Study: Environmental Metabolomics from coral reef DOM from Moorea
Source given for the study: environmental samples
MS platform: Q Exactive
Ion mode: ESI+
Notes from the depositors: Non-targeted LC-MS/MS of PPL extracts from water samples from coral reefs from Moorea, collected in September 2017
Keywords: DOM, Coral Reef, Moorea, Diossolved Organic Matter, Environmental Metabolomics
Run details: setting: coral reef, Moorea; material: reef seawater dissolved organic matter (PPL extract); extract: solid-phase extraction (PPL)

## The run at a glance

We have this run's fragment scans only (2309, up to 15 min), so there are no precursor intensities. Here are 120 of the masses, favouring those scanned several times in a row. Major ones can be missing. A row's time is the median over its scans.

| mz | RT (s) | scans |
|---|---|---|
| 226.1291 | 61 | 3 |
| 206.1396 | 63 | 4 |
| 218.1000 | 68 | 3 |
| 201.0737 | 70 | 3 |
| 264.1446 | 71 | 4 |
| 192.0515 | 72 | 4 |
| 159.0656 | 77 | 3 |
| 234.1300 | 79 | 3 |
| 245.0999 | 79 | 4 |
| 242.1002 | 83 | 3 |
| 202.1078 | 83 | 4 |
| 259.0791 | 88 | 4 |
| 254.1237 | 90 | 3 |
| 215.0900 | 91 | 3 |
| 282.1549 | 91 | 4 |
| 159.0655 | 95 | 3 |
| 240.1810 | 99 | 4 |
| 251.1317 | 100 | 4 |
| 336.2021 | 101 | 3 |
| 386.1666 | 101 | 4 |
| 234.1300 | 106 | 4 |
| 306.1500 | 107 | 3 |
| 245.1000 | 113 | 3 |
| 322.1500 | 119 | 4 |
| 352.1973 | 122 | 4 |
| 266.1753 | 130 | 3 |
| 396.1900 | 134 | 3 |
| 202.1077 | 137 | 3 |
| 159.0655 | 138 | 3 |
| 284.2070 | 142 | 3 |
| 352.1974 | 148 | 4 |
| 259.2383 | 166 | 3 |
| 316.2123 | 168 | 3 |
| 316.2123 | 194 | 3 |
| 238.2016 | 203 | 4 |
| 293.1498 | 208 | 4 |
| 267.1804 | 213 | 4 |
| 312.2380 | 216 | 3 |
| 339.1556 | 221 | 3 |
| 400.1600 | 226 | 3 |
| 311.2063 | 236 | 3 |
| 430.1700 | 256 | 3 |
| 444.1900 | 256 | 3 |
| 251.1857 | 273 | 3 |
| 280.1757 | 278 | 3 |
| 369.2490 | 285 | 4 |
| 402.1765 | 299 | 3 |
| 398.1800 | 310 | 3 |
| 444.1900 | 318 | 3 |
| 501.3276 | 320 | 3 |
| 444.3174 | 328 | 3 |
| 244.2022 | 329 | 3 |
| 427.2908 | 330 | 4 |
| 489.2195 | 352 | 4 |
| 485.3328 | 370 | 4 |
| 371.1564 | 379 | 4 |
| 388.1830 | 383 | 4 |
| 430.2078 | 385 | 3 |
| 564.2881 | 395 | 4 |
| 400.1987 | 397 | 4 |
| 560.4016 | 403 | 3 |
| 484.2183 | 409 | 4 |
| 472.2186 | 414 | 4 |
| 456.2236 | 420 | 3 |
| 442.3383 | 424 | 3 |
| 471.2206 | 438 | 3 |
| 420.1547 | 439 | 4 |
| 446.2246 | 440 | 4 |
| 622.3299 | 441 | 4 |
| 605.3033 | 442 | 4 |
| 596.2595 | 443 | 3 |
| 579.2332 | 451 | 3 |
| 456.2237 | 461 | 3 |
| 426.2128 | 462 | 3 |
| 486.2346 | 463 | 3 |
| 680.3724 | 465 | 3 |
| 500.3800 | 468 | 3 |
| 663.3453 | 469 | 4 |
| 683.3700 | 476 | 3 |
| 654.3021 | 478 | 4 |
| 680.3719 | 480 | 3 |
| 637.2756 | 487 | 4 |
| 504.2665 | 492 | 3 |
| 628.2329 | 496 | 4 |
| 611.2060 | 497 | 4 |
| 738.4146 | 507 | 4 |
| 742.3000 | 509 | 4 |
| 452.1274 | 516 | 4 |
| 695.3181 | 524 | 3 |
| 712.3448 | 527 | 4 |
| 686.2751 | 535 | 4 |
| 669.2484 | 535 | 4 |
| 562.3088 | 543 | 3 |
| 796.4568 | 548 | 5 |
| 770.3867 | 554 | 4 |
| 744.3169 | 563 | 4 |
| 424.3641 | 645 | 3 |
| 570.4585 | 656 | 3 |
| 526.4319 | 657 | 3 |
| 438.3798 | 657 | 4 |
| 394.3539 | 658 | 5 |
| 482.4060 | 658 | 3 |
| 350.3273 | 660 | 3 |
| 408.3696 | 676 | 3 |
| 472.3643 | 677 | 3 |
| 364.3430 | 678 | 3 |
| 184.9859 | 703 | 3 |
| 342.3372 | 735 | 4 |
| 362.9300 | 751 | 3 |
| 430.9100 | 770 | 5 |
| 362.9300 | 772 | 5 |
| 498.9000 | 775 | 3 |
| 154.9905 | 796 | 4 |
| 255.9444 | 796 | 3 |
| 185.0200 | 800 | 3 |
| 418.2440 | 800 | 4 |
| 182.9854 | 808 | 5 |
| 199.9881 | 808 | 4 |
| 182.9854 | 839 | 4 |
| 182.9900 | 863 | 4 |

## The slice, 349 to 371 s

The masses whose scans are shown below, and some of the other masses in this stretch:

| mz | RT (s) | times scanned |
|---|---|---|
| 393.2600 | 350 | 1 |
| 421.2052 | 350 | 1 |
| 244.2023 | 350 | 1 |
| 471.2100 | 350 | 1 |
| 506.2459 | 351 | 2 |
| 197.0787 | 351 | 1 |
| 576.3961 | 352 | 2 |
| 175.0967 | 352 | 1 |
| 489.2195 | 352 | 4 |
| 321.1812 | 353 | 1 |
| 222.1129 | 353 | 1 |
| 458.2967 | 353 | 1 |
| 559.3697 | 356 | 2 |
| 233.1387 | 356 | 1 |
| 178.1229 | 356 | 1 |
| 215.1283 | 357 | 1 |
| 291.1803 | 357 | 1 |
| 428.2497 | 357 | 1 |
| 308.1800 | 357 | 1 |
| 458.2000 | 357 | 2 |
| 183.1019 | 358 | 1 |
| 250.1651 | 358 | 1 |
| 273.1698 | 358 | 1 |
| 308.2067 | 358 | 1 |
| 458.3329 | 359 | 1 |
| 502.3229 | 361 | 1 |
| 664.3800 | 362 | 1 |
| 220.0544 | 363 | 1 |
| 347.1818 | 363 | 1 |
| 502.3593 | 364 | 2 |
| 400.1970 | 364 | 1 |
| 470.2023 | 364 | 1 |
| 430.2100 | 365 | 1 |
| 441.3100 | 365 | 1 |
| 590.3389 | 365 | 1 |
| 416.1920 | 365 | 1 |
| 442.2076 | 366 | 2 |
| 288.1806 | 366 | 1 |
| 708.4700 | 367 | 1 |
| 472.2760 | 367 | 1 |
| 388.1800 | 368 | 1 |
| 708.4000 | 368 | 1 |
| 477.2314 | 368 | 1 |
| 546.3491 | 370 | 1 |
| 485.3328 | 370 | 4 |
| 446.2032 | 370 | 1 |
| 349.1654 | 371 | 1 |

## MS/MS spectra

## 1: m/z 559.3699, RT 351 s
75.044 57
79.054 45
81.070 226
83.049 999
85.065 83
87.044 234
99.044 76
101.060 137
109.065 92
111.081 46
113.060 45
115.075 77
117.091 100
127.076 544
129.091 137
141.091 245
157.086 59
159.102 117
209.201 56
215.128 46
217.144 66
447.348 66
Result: Ion formula probably C26H55O12+. Another ion of the same compound would help confirm this.
Peaks:
- m/z 75.044 C3H7O2+
- m/z 79.054 C6H7+
- m/z 81.070 C6H9+
- m/z 83.049 C5H7O+
- m/z 85.065 C5H9O+
- m/z 87.044 C4H7O2+
- m/z 99.044 C5H7O2+
- m/z 101.060 C5H9O2+
- m/z 109.065 C7H9O+
- m/z 111.081 C7H11O+
- m/z 113.060 C6H9O2+
- m/z 115.075 C6H11O2+
- m/z 117.091 C6H13O2+
- m/z 127.076 C7H11O2+
- m/z 129.091 C7H13O2+
- m/z 141.091 C8H13O2+
- m/z 157.086 C8H13O3+
- m/z 159.102 C8H15O3+
- m/z 215.128 C11H19O4+
- m/z 217.144 C11H21O4+

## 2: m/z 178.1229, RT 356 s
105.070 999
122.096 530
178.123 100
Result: C11H16NO+; most likely C11H15NO as [M+H]+. No structure assigned.
Peaks:
- m/z 105.070 C8H9+ loss of C3H7NO
- m/z 122.096 C8H12N+ loss of C3H4O
- m/z 178.123 C11H16NO+ (precursor)
Candidates for C11H15NO [M+H]+, with the chance of each:
- N-Phenethylpropionamide, CCC(=O)NCCc1ccccc1 (31%)
- none of these (69%)

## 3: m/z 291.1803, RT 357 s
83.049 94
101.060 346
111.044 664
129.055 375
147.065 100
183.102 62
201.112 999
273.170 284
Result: C14H27O6+; most likely C14H26O6 as [M+H]+. No structure assigned. Likely class: Fatty Acyls.
Peaks:
- m/z 83.049 C5H7O+
- m/z 101.060 C5H9O2+ loss of C9H18O4
- m/z 111.044 C6H7O2+
- m/z 129.055 C6H9O3+ loss of C8H18O3
- m/z 147.065 C6H11O4+ loss of C8H16O2
- m/z 201.112 C10H17O4+ loss of C4H10O2
- m/z 273.170 C14H25O5+ loss of H2O
Candidates for C14H26O6 [M+H]+, with the chance of each:
- AA-BD2 linear, O=C(CCCCC(=O)OCCCCO)OCCCCO (12%)
- bis(3-hydroxybutyl) hexanedioate, CC(O)CCOC(=O)CCCCC(=O)OCCC(C)O (6%)
- bis(3-hydroxy-2-methylpropyl) hexanedioate, CC(CO)COC(=O)CCCCC(=O)OCC(C)CO (3%)
- none of these (79%)

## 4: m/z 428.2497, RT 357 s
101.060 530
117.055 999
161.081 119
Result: C18H38NO10+; most likely C18H34O10 as [M+NH4]+. No structure assigned.
Peaks:
- m/z 101.060 C5H9O2+
- m/z 117.055 C5H9O3+
- m/z 161.081 C7H13O4+
Candidates for C18H34O10 [M+NH4]+, with the chance of each:
- COC(=O)COCCOCCOCCOCCOCCOCCOCC(C)=O (in silico) (7%)
- CCOC(=O)CCOCCOCCOCCOCCOCCOCC(=O)OC (6%)
- none of these (87%)

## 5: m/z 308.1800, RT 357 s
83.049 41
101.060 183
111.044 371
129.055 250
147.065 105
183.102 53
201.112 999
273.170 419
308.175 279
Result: Fragments with one fitting formula: 129.055 C6H9O3+, 101.060 C5H9O2+.

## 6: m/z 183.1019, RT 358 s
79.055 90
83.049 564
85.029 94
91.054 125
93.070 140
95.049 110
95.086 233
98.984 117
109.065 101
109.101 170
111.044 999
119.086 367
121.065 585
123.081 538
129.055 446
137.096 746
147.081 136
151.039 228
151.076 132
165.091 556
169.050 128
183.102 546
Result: Ion formula C10H15O3+; adduct and structure open.
Peaks:
- m/z 79.055 C6H7+ loss of C4H8O3
- m/z 83.049 C5H7O+ loss of C5H8O2
- m/z 85.029 C4H5O2+ loss of C6H10O
- m/z 91.054 C7H7+ loss of C3H8O3
- m/z 93.070 C7H9+ loss of C3H6O3
- m/z 95.049 C6H7O+ loss of C4H8O2
- m/z 95.086 C7H11+ loss of C3H4O3
- m/z 109.065 C7H9O+ loss of C3H6O2
- m/z 109.101 C8H13+ loss of C2H2O3
- m/z 111.044 C6H7O2+ loss of C4H8O
- m/z 119.086 C9H11+ loss of CH2O2 + H2O
- m/z 121.065 C8H9O+ loss of C2H6O2
- m/z 123.081 C8H11O+ loss of C2H4O2
- m/z 129.055 C6H9O3+ loss of C4H6
- m/z 137.096 C9H13O+ loss of CH2O2
- m/z 147.081 C10H11O+ loss of 2 H2O
- m/z 151.076 C9H11O2+ loss of CH4O
- m/z 165.091 C10H13O2+ loss of H2O
- m/z 183.102 C10H15O3+ (precursor)

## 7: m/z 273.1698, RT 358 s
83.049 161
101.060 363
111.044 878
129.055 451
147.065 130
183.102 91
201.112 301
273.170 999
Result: Elutes with scan 3, and the two masses fit one molecule, C14H26O6, as [M+H]+ there and [M+H-H2O]+ here. So this ion is probably C14H25O5+.
Peaks:
- m/z 83.049 C5H7O+ loss of C9H18O4
- m/z 101.060 C5H9O2+ loss of C9H16O3
- m/z 111.044 C6H7O2+ loss of C8H18O3
- m/z 129.055 C6H9O3+ loss of C8H16O2
- m/z 147.065 C6H11O4+ loss of C8H14O
- m/z 183.102 C10H15O3+ loss of C4H10O2
- m/z 201.112 C10H17O4+ loss of C4H8O
- m/z 273.170 C14H25O5+ (precursor)

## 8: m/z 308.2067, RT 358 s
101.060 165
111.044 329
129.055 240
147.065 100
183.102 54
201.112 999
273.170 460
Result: Elutes with scan 3, and the two masses fit one molecule, C14H26O6, as [M+H]+ there and [M+NH4]+ here. That would make the ion C14H30NO6+.
Peaks:
- m/z 101.060 C5H9O2+
- m/z 111.044 C6H7O2+
- m/z 129.055 C6H9O3+
- m/z 147.065 C6H11O4+ loss of C8H19NO2
- m/z 273.170 C14H25O5+ loss of H2O + NH3

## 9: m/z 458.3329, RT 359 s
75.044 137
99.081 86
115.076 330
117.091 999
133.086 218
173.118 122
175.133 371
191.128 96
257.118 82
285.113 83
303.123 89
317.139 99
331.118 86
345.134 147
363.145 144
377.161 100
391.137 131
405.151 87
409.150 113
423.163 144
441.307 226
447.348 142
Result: C21H48NO9+; most likely C21H44O9 as [M+NH4]+. No structure assigned.
Peaks:
- m/z 75.044 C3H7O2+
- m/z 99.081 C6H11O+
- m/z 115.076 C6H11O2+
- m/z 117.091 C6H13O2+
- m/z 133.086 C6H13O3+
- m/z 173.118 C9H17O3+
- m/z 175.133 C9H19O3+
- m/z 191.128 C9H19O4+
- m/z 441.307 C21H45O9+ loss of NH3

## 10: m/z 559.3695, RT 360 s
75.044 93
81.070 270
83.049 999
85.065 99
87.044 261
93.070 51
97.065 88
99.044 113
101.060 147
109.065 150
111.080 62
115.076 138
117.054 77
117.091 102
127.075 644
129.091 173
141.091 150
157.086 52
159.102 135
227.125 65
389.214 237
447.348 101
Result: Ion formula probably C26H55O12+. Another ion of the same compound would help confirm this.
Peaks:
- m/z 75.044 C3H7O2+
- m/z 81.070 C6H9+
- m/z 83.049 C5H7O+
- m/z 85.065 C5H9O+
- m/z 87.044 C4H7O2+
- m/z 93.070 C7H9+
- m/z 97.065 C6H9O+
- m/z 99.044 C5H7O2+
- m/z 101.060 C5H9O2+
- m/z 109.065 C7H9O+
- m/z 111.080 C7H11O+
- m/z 115.076 C6H11O2+
- m/z 117.054 C5H9O3+
- m/z 117.091 C6H13O2+
- m/z 127.075 C7H11O2+
- m/z 129.091 C7H13O2+
- m/z 141.091 C8H13O2+
- m/z 157.086 C8H13O3+
- m/z 159.102 C8H15O3+

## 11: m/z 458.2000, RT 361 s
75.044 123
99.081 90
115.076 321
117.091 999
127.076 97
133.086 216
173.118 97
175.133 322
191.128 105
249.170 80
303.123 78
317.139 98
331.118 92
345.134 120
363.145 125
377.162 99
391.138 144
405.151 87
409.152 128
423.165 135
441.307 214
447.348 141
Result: Fragments with one fitting formula: 173.118 C9H17O3+, 133.086 C6H13O3+, 127.076 C7H11O2+, 117.091 C6H13O2+, 115.076 C6H11O2+, 99.081 C6H11O+, 75.044 C3H7O2+. Often a marker: 133.086 (polyethylene glycol unit); isomers are possible. Ranked ion formulas (unconfirmed): C19H33NNaO10+, score 0.17.

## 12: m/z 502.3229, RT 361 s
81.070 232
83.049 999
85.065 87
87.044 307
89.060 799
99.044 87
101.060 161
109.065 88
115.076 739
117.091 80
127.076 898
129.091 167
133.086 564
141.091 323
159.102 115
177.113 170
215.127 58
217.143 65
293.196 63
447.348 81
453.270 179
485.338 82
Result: C22H48NO11+; most likely C22H44O11 as [M+NH4]+. No structure assigned. Likely class: Organooxygen compounds.
Peaks:
- m/z 81.070 C6H9+
- m/z 83.049 C5H7O+
- m/z 85.065 C5H9O+
- m/z 87.044 C4H7O2+
- m/z 89.060 C4H9O2+
- m/z 99.044 C5H7O2+
- m/z 101.060 C5H9O2+
- m/z 109.065 C7H9O+
- m/z 115.076 C6H11O2+
- m/z 117.091 C6H13O2+
- m/z 127.076 C7H11O2+
- m/z 129.091 C7H13O2+
- m/z 133.086 C6H13O3+
- m/z 141.091 C8H13O2+
- m/z 159.102 C8H15O3+
- m/z 177.113 C8H17O4+
- m/z 215.127 C11H19O4+
- m/z 217.143 C11H21O4+
- m/z 293.196 C14H29O6+
- m/z 453.270 C21H41O10+

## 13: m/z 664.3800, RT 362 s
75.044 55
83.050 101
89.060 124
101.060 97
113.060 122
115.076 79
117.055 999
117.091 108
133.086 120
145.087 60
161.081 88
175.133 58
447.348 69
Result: Fragments with one fitting formula: 161.081 C7H13O4+, 145.087 C7H13O3+, 117.091 C6H13O2+, 117.055 C5H9O3+, 115.076 C6H11O2+, 113.060 C6H9O2+, 101.060 C5H9O2+, 89.060 C4H9O2+, 83.050 C5H7O+, 75.044 C3H7O2+.

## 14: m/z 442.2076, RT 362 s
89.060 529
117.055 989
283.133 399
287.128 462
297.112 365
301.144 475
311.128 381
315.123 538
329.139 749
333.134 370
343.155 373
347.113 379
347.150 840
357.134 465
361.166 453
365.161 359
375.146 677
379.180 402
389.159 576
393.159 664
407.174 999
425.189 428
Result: C21H32NO9+; most likely C21H28O9 as [M+NH4]+. No structure assigned.
Peaks:
- m/z 89.060 C4H9O2+
- m/z 117.055 C5H9O3+
- m/z 283.133 C18H19O3+
- m/z 297.112 C18H17O4+
- m/z 301.144 C18H21O4+
- m/z 311.128 C19H19O4+
- m/z 315.123 C18H19O5+
- m/z 329.139 C19H21O5+
- m/z 333.134 C18H21O6+
- m/z 343.155 C20H23O5+
- m/z 347.113 C18H19O7+
- m/z 347.150 C19H23O6+
- m/z 357.134 C20H21O6+
- m/z 361.166 C20H25O6+
- m/z 365.161 C19H25O7+ loss of C2H7NO2
- m/z 375.146 C20H23O7+
- m/z 389.159 C21H25O7+ loss of 2 H2O + NH3

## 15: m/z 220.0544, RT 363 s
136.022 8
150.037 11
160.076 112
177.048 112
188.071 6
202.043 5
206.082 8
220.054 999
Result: Formula only (level 4): C10H9N3OS, [M+H]+.
Peaks:
- m/z 136.022 C7H6NS+ loss of C3H4N2O
- m/z 150.037 C8H8NS+ loss of C2H2N2O
- m/z 160.076 C10H10NO+ loss of N2S
- m/z 177.048 C9H9N2S+ loss of HNCO
- m/z 202.043 C10H8N3S+ loss of H2O
- m/z 220.054 C10H10N3OS+ (precursor)

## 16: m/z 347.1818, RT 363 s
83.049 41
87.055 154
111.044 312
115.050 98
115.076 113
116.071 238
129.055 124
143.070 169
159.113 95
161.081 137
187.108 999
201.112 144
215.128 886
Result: C15H27N2O7+; most likely C15H26N2O7 as [M+H]+. No structure assigned. Likely class: Carboxylic acids and derivatives.
Peaks:
- m/z 83.049 C5H7O+
- m/z 87.055 C3H7N2O+
- m/z 111.044 C6H7O2+
- m/z 115.050 C4H7N2O2+
- m/z 115.076 C6H11O2+
- m/z 116.071 C5H10NO2+
- m/z 129.055 C6H9O3+
- m/z 143.070 C7H11O3+
- m/z 159.113 C7H15N2O2+ loss of C8H12O5
- m/z 161.081 C7H13O4+ loss of C8H14N2O3
- m/z 187.108 C8H15N2O3+ loss of C7H12O4
- m/z 201.112 C10H17O4+ loss of C5H10N2O3
- m/z 215.128 C11H19O4+ loss of C4H8N2O3

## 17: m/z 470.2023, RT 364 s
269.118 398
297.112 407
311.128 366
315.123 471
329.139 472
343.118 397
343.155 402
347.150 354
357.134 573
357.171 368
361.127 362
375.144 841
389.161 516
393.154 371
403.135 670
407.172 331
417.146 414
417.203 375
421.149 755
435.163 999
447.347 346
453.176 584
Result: C22H32NO10+; most likely C22H28O10 as [M+NH4]+. No structure assigned.
Peaks:
- m/z 311.128 C19H19O4+
- m/z 329.139 C19H21O5+
- m/z 343.118 C19H19O6+
- m/z 343.155 C20H23O5+
- m/z 347.150 C19H23O6+ loss of C3H9NO4
- m/z 357.134 C20H21O6+
- m/z 357.171 C21H25O5+
- m/z 361.127 C19H21O7+
- m/z 375.144 C20H23O7+
- m/z 389.161 C21H25O7+
- m/z 393.154 C20H25O8+ loss of C2H7NO2
- m/z 407.172 C21H27O8+ loss of CH5NO2
- m/z 421.149 C21H25O9+
- m/z 453.176 C22H29O10+ loss of NH3

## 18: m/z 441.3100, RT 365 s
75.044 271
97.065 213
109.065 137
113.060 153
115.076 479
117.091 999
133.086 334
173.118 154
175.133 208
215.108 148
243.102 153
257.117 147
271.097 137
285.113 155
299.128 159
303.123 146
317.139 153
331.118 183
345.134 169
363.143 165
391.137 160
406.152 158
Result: Fragments with one fitting formula: 173.118 C9H17O3+, 133.086 C6H13O3+, 117.091 C6H13O2+, 115.076 C6H11O2+, 113.060 C6H9O2+, 109.065 C7H9O+, 97.065 C6H9O+, 75.044 C3H7O2+. Often a marker: 133.086 (polyethylene glycol unit); isomers are possible.

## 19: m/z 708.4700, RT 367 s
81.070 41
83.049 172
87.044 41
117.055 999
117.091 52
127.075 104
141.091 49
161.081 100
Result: Ranked ion formulas (unconfirmed): C39H66NO10+, score 0.60. Assuming C39H66NO10+: assigned ions: 161.081 C7H13O4+, 141.091 C8H13O2+, 127.075 C7H11O2+, 117.091 C6H13O2+, 117.055 C5H9O3+, 87.044 C4H7O2+, 83.049 C5H7O+, 81.070 C6H9+.

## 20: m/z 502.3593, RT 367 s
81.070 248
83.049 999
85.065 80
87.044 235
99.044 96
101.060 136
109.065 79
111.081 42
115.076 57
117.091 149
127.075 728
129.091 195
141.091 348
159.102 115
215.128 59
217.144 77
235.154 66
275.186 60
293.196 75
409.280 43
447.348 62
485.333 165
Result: C23H52NO10+; most likely C23H48O10 as [M+NH4]+. No structure assigned.
Peaks:
- m/z 81.070 C6H9+
- m/z 83.049 C5H7O+
- m/z 85.065 C5H9O+
- m/z 87.044 C4H7O2+
- m/z 99.044 C5H7O2+
- m/z 101.060 C5H9O2+
- m/z 109.065 C7H9O+
- m/z 111.081 C7H11O+
- m/z 115.076 C6H11O2+
- m/z 117.091 C6H13O2+
- m/z 127.075 C7H11O2+
- m/z 129.091 C7H13O2+
- m/z 141.091 C8H13O2+
- m/z 159.102 C8H15O3+
- m/z 215.128 C11H19O4+
- m/z 217.144 C11H21O4+
- m/z 235.154 C11H23O5+
- m/z 275.186 C14H27O5+
- m/z 409.280 C20H41O8+
- m/z 485.333 C23H49O10+ loss of NH3

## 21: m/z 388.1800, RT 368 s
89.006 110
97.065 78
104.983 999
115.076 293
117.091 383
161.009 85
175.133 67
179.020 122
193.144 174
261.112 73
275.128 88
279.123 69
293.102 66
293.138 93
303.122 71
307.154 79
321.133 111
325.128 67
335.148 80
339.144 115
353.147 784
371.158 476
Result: Fragments with one fitting formula: 117.091 C6H13O2+, 115.076 C6H11O2+, 97.065 C6H9O+.

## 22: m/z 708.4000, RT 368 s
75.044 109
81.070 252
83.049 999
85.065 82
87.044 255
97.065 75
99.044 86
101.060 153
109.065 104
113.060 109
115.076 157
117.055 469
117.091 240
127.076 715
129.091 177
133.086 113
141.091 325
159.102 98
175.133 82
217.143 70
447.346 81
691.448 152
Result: C30H62NO17+; most likely C30H58O17 as [M+NH4]+. No structure assigned. This scan alone may not settle the call.
Peaks:
- m/z 75.044 C3H7O2+
- m/z 81.070 C6H9+
- m/z 83.049 C5H7O+
- m/z 85.065 C5H9O+
- m/z 87.044 C4H7O2+
- m/z 97.065 C6H9O+
- m/z 99.044 C5H7O2+
- m/z 101.060 C5H9O2+
- m/z 109.065 C7H9O+
- m/z 113.060 C6H9O2+
- m/z 115.076 C6H11O2+
- m/z 117.055 C5H9O3+
- m/z 117.091 C6H13O2+
- m/z 127.076 C7H11O2+
- m/z 129.091 C7H13O2+
- m/z 133.086 C6H13O3+
- m/z 141.091 C8H13O2+
- m/z 159.102 C8H15O3+
- m/z 175.133 C9H19O3+
- m/z 217.143 C11H21O4+
- m/z 447.346 C28H47O4+
Candidates for C30H58O17 [M+NH4]+, with the chance of each:
- COC(=O)COCCOCCOCCOCCOCCOCCOCCOCCOCCOCCOCCOCCOCC(=O)OC (30%)
- O=C(O)CCOCCOCCOCCOCCOCCOCCOCCOCCOCCOCCOCCOCCOCCC(=O)O (21%)
- none of these (49%)

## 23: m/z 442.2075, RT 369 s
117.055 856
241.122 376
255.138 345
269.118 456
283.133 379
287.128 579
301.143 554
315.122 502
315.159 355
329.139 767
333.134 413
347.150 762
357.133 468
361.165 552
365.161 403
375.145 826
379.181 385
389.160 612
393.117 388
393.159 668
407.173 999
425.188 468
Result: C21H32NO9+; most likely C21H28O9 as [M+NH4]+. No structure assigned.
Peaks:
- m/z 117.055 C5H9O3+
- m/z 241.122 C16H17O2+
- m/z 283.133 C18H19O3+
- m/z 301.143 C18H21O4+
- m/z 315.122 C18H19O5+
- m/z 315.159 C19H23O4+
- m/z 329.139 C19H21O5+
- m/z 333.134 C18H21O6+
- m/z 347.150 C19H23O6+
- m/z 357.133 C20H21O6+
- m/z 361.165 C20H25O6+
- m/z 365.161 C19H25O7+ loss of C2H7NO2
- m/z 375.145 C20H23O7+
- m/z 389.160 C21H25O7+ loss of 2 H2O + NH3

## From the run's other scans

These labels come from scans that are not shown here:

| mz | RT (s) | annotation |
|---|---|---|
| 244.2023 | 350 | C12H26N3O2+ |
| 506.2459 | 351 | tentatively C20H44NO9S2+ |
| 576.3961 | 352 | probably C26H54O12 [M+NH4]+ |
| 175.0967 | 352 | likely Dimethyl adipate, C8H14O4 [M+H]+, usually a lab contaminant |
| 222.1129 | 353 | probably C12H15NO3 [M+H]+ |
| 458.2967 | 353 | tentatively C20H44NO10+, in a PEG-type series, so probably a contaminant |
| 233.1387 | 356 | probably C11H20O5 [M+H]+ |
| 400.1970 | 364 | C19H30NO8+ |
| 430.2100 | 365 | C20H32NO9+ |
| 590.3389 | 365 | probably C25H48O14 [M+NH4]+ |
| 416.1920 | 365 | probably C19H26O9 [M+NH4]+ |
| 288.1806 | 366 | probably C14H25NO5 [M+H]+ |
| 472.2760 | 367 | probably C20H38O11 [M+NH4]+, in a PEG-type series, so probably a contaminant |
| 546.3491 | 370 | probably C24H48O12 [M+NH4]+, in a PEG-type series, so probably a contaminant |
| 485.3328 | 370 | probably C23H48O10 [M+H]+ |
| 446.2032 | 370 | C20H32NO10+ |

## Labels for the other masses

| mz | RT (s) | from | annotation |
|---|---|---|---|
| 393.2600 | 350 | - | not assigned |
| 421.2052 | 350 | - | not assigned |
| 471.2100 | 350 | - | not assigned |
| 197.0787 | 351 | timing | probably [M+Na]+ of the molecule that gives 175.0967 (likely Dimethyl adipate), usually a lab contaminant |
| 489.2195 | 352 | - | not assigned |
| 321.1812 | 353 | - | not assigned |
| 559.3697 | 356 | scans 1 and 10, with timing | probably [M+H]+ of the molecule that gives 576.3961 (C26H54O12) |
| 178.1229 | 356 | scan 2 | probably C11H15NO [M+H]+ |
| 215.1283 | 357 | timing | probably [M+H-H2O]+ of the molecule that gives 233.1387 (C11H20O5) |
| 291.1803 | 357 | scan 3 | probably C14H26O6 [M+H]+ |
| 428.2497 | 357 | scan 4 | probably C18H34O10 [M+NH4]+, in a PEG-type series, so probably a contaminant |
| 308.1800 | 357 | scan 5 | not assigned |
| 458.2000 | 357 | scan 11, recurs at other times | not assigned (perhaps background, or a peak's tail) |
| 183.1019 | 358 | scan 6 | C10H15O3+ |
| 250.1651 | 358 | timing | probably [M+NH4]+ of the molecule that gives 233.1387 (C11H20O5) |
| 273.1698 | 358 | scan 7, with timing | probably [M+H-H2O]+ of the molecule that gives 291.1803 (C14H26O6) |
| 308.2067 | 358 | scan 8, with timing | probably [M+NH4]+ of the molecule that gives 291.1803 (C14H26O6) |
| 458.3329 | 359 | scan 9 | probably C21H44O9 [M+NH4]+ |
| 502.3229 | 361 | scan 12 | probably C22H44O11 [M+NH4]+, in a PEG-type series, so probably a contaminant |
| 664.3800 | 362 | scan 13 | not assigned |
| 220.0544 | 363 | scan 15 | probably C10H9N3OS [M+H]+ |
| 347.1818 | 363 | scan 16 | probably C15H26N2O7 [M+H]+ |
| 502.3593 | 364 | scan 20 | probably C23H48O10 [M+NH4]+ |
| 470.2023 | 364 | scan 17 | probably C22H28O10 [M+NH4]+ |
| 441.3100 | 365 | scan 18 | not assigned |
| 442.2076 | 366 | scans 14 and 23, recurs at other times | probably C21H28O9 [M+NH4]+ (perhaps background, or a peak's tail) |
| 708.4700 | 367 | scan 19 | not assigned |
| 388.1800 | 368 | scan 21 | not assigned |
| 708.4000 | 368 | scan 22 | probably C30H58O17 [M+NH4]+ |
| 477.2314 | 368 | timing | probably [M+Na]+ of the molecule that gives 472.2760 (C20H38O11), in a PEG-type series, so probably a contaminant |
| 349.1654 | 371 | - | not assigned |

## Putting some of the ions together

- At 352 s, 2 masses probably come from one molecule, C26H54O12: 576.3961 [M+NH4]+ and 559.3697 [M+H]+.
- At 352 s, 2 masses probably come from one molecule, likely Dimethyl adipate (C8H14O4), usually a lab contaminant: 175.0967 [M+H]+ and 197.0787 [M+Na]+.
- At 356 s, 3 masses probably come from one molecule, C11H20O5: 233.1387 [M+H]+, 250.1651 [M+NH4]+ and 215.1283 [M+H-H2O]+.
- At 357 s, 3 masses probably come from one molecule, C14H26O6: 291.1803 [M+H]+, 308.2067 [M+NH4]+ and 273.1698 [M+H-H2O]+.
- At 367 s, 2 masses probably come from one molecule, C20H38O11, in a PEG-type series, so probably a contaminant: 472.2760 [M+NH4]+ and 477.2314 [M+Na]+.